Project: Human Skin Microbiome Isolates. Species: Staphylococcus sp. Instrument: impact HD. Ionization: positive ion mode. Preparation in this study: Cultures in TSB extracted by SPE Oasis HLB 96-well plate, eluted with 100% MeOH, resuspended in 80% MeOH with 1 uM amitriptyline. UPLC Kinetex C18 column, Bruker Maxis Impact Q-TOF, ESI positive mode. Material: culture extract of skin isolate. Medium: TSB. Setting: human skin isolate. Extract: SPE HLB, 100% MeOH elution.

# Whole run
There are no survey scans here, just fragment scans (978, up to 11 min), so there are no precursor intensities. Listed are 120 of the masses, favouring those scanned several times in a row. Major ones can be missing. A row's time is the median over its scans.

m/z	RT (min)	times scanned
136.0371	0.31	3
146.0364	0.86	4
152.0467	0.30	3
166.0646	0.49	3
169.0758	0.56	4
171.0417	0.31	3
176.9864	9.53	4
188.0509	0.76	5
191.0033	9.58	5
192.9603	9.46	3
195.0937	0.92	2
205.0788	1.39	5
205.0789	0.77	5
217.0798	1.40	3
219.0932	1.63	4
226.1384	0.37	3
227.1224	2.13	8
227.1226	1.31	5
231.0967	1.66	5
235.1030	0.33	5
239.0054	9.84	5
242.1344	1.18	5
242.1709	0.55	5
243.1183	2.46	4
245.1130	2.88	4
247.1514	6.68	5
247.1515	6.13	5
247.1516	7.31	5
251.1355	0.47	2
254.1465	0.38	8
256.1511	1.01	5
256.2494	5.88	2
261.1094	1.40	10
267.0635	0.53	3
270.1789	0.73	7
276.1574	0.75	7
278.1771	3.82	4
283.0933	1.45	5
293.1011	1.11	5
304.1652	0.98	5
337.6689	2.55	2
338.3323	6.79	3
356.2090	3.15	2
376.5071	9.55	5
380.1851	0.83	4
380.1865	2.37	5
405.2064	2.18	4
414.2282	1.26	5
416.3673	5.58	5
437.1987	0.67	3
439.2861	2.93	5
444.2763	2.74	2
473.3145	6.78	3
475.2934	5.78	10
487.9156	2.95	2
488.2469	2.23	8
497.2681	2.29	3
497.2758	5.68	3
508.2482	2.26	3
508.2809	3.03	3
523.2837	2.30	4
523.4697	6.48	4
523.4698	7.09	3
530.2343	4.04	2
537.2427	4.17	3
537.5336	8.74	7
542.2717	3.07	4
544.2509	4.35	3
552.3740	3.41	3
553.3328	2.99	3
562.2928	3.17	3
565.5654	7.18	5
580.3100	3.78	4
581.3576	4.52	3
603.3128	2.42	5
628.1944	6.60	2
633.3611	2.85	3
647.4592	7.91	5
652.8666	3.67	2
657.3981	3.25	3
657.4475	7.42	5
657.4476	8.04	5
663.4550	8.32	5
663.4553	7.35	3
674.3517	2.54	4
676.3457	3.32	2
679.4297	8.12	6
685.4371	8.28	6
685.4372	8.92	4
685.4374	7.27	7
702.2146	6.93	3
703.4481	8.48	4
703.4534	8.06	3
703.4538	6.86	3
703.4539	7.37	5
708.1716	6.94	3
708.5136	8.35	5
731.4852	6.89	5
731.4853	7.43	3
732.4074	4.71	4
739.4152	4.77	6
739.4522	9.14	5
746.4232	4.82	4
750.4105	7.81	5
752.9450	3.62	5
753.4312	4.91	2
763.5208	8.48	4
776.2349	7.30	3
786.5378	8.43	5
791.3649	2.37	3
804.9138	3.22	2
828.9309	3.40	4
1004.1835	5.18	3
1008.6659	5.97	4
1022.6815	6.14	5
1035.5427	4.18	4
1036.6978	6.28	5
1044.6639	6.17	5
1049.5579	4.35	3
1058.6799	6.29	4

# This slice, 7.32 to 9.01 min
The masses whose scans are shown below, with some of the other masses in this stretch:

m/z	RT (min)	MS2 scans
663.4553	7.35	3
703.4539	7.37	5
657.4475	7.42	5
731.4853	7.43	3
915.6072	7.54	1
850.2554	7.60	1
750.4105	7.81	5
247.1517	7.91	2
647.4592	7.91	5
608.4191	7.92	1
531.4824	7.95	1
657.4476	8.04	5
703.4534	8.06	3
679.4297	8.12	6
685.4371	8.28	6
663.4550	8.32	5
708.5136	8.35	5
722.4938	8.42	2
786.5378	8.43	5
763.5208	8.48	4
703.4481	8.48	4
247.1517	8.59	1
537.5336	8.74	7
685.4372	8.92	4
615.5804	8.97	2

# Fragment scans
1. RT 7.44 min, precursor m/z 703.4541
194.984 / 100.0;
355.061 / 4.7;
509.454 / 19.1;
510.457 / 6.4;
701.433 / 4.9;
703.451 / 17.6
Best ion formula, uncertain: C35H69NaO10P+.
Fragment ions: 509.454 C30H62NaO4+; 703.451 C35H69NaO10P+ precursor

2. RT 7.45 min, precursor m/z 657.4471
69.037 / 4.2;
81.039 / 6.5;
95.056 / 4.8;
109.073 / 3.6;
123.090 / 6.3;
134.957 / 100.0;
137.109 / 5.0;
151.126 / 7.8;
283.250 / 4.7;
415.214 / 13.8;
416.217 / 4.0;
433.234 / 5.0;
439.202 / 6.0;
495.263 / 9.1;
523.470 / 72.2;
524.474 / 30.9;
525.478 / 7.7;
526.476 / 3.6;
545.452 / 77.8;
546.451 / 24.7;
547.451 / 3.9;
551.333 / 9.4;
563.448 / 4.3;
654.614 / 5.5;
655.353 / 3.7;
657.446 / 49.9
Best ion formula, uncertain: C34H67NaO8P+.

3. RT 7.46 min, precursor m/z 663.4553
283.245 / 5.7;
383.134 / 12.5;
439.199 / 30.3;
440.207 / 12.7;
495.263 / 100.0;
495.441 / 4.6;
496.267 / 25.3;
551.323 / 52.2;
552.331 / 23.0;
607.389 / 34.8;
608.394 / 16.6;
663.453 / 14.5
The ion is C42H64O4P+. A better scan would help confirm this.

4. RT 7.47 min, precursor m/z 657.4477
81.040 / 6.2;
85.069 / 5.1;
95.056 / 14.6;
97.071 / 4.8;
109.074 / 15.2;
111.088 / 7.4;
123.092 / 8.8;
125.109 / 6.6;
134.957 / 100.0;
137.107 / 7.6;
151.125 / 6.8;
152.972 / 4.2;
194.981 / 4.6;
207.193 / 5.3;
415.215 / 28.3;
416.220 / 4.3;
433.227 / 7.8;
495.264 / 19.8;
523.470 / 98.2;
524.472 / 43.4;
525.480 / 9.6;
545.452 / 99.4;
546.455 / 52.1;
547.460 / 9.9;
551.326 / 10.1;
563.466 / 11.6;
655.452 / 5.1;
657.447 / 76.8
Best ion formula, uncertain: C34H67NaO8P+. Estimated probability 0.61.
Fragment ions: 523.470 C31H64NaO4+; 545.452 C33H62NaO4+; 563.466 C33H64NaO5+ loss of CH3O3P; 657.447 C34H67NaO8P+ precursor
Possible structures for C34H67O8P [M+Na]+ (probability): CCCCCCCCCCCCCCC(=O)OCC(COP(=O)(O)OC)OC(=O)CCCCCCCCCCCCCC 0.21; CCCCCCCCCCCCCCCC(=O)OC(COC(=O)CCCCCCCCCCCCC)COP(=O)(O)OC 0.15; CCCCCCCCCCCCCCCCC(=O)OC(COC(=O)CCCCCCCCCCCC)COP(=O)(O)OC 0.11; CCCCCCCCCCCCCCCC(=O)OCC(COP(=O)(O)OC)OC(=O)CCCCCCCCCCCCC 0.06; CCCCCCCCCCCCCCCCCC(=O)OC(COC(=O)CCCCCCCCCCC)COP(=O)(O)OC 0.06; not listed 0.41

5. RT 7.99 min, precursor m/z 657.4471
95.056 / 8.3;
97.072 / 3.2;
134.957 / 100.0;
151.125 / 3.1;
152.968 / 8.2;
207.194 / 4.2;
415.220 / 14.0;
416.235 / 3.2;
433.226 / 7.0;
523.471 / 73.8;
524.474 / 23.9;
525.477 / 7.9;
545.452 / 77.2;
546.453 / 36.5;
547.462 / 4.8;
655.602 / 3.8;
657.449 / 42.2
Best ion formula, uncertain: C34H67NaO8P+. Estimated probability 0.61.
Fragment ions: 545.452 C33H62NaO4+; 657.449 C34H67NaO8P+ precursor
Possible structures for C34H67O8P [M+Na]+ (probability): CCCCCCCCCCCCCCC(=O)OCC(COP(=O)(O)OC)OC(=O)CCCCCCCCCCCCCC 0.21; CCCCCCCCCCCCCCCC(=O)OC(COC(=O)CCCCCCCCCCCCC)COP(=O)(O)OC 0.15; CCCCCCCCCCCCCCCCC(=O)OC(COC(=O)CCCCCCCCCCCC)COP(=O)(O)OC 0.11; CCCCCCCCCCCCCCCC(=O)OCC(COP(=O)(O)OC)OC(=O)CCCCCCCCCCCCC 0.06; CCCCCCCCCCCCCCCCCC(=O)OC(COC(=O)CCCCCCCCCCC)COP(=O)(O)OC 0.06; not listed 0.41

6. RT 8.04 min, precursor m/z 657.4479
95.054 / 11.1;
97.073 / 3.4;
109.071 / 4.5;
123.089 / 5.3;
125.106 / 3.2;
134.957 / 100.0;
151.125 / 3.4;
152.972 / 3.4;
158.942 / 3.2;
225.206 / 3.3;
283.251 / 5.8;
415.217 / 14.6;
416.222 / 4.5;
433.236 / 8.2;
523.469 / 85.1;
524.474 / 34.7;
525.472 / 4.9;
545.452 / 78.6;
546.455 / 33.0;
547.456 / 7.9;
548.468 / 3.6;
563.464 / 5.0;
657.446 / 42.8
Best ion formula, uncertain: C34H67NaO8P+.

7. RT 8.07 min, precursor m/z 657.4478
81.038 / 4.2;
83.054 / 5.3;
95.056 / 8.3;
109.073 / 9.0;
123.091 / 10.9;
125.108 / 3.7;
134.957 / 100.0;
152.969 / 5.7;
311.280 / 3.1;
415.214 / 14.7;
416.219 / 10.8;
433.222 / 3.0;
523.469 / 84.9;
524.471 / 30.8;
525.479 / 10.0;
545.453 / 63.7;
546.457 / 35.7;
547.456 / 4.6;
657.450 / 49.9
Best ion formula, uncertain: C34H67NaO8P+. Estimated probability 0.61.
Fragment ions: 523.469 C31H64NaO4+; 545.453 C33H62NaO4+; 657.450 C34H67NaO8P+ precursor
Possible structures for C34H67O8P [M+Na]+ (probability): CCCCCCCCCCCCCCC(=O)OCC(COP(=O)(O)OC)OC(=O)CCCCCCCCCCCCCC 0.21; CCCCCCCCCCCCCCCC(=O)OC(COC(=O)CCCCCCCCCCCCC)COP(=O)(O)OC 0.15; CCCCCCCCCCCCCCCCC(=O)OC(COC(=O)CCCCCCCCCCCC)COP(=O)(O)OC 0.11; CCCCCCCCCCCCCCCC(=O)OCC(COP(=O)(O)OC)OC(=O)CCCCCCCCCCCCC 0.06; CCCCCCCCCCCCCCCCCC(=O)OC(COC(=O)CCCCCCCCCCC)COP(=O)(O)OC 0.06; not listed 0.41

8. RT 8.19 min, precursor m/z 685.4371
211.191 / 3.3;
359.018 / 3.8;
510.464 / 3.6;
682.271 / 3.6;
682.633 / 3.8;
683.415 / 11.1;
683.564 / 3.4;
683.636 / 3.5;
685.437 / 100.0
The ion is C42H63NaO4P+. Another ion of the same compound would help confirm this.

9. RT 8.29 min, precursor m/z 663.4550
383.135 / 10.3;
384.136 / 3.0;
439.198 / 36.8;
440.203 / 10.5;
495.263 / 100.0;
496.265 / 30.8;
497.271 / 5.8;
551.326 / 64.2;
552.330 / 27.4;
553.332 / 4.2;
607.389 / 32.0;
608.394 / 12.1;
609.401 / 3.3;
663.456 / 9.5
The ion is C42H64O4P+. A better scan would help confirm this.

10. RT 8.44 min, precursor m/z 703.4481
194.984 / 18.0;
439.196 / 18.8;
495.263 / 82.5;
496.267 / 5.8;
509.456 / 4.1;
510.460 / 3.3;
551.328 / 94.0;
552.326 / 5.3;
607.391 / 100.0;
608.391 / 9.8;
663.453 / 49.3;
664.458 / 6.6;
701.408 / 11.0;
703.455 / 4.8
Best ion formula, uncertain: C42H65NaO5P+. Estimated probability 0.87.
Fragment ions: 495.263 C28H41NaO4P+

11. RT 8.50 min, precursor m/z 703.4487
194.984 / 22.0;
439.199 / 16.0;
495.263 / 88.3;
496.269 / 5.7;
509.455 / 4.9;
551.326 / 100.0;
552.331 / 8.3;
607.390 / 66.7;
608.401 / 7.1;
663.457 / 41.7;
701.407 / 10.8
Best ion formula, uncertain: C42H65NaO5P+. Estimated probability 0.87.
Fragment ions: 495.263 C28H41NaO4P+; 551.326 C32H49NaO4P+

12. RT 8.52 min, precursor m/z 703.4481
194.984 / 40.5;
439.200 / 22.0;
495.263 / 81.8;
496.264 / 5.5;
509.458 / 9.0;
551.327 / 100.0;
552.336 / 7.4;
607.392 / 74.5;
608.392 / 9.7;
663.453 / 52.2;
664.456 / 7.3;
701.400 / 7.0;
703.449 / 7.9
Best ion formula, uncertain: C42H65NaO5P+. Estimated probability 0.87.
Fragment ions: 439.200 C24H33NaO4P+; 495.263 C28H41NaO4P+; 607.392 C38H56O4P+ loss of C4H9NaO; 703.449 C42H65NaO5P+ precursor

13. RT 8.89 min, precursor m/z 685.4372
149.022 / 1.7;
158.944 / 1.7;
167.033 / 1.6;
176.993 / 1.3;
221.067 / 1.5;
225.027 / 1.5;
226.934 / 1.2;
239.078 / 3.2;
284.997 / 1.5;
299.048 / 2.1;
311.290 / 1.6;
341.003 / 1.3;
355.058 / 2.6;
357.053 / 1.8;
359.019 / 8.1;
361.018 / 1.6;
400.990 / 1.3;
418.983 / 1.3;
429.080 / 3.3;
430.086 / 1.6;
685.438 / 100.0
The ion is C42H63NaO4P+. Another ion of the same compound would help confirm this.

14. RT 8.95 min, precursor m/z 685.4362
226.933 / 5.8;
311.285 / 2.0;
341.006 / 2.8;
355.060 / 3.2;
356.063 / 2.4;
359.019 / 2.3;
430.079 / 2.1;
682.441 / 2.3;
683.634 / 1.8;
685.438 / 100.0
Best ion formula, uncertain: C42H63NaO4P+. Another ion of the same compound would help confirm this.

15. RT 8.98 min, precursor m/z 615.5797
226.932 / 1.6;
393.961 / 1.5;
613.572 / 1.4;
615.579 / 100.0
Best ion formula, uncertain: C38H76N2NaO2+. A better scan would help confirm this.

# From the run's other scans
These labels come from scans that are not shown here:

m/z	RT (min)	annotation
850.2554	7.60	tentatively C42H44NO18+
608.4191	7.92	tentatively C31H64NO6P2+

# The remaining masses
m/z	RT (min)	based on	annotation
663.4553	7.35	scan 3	probably C42H64O4P+
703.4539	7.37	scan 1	tentatively C35H69NaO10P+
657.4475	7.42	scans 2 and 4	tentatively C34H67NaO8P+
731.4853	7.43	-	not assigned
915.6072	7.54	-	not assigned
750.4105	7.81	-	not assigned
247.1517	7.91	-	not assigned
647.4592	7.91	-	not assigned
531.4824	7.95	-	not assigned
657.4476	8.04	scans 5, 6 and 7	tentatively C34H67NaO8P+
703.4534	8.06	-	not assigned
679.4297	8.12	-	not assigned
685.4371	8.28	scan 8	probably C42H63NaO4P+
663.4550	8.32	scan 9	probably C42H64O4P+
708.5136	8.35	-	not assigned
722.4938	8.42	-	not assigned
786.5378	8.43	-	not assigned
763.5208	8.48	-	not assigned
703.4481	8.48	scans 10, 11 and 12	tentatively C42H65NaO5P+
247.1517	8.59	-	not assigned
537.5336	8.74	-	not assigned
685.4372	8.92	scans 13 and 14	probably C42H63NaO4P+
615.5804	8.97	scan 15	tentatively C38H76N2NaO2+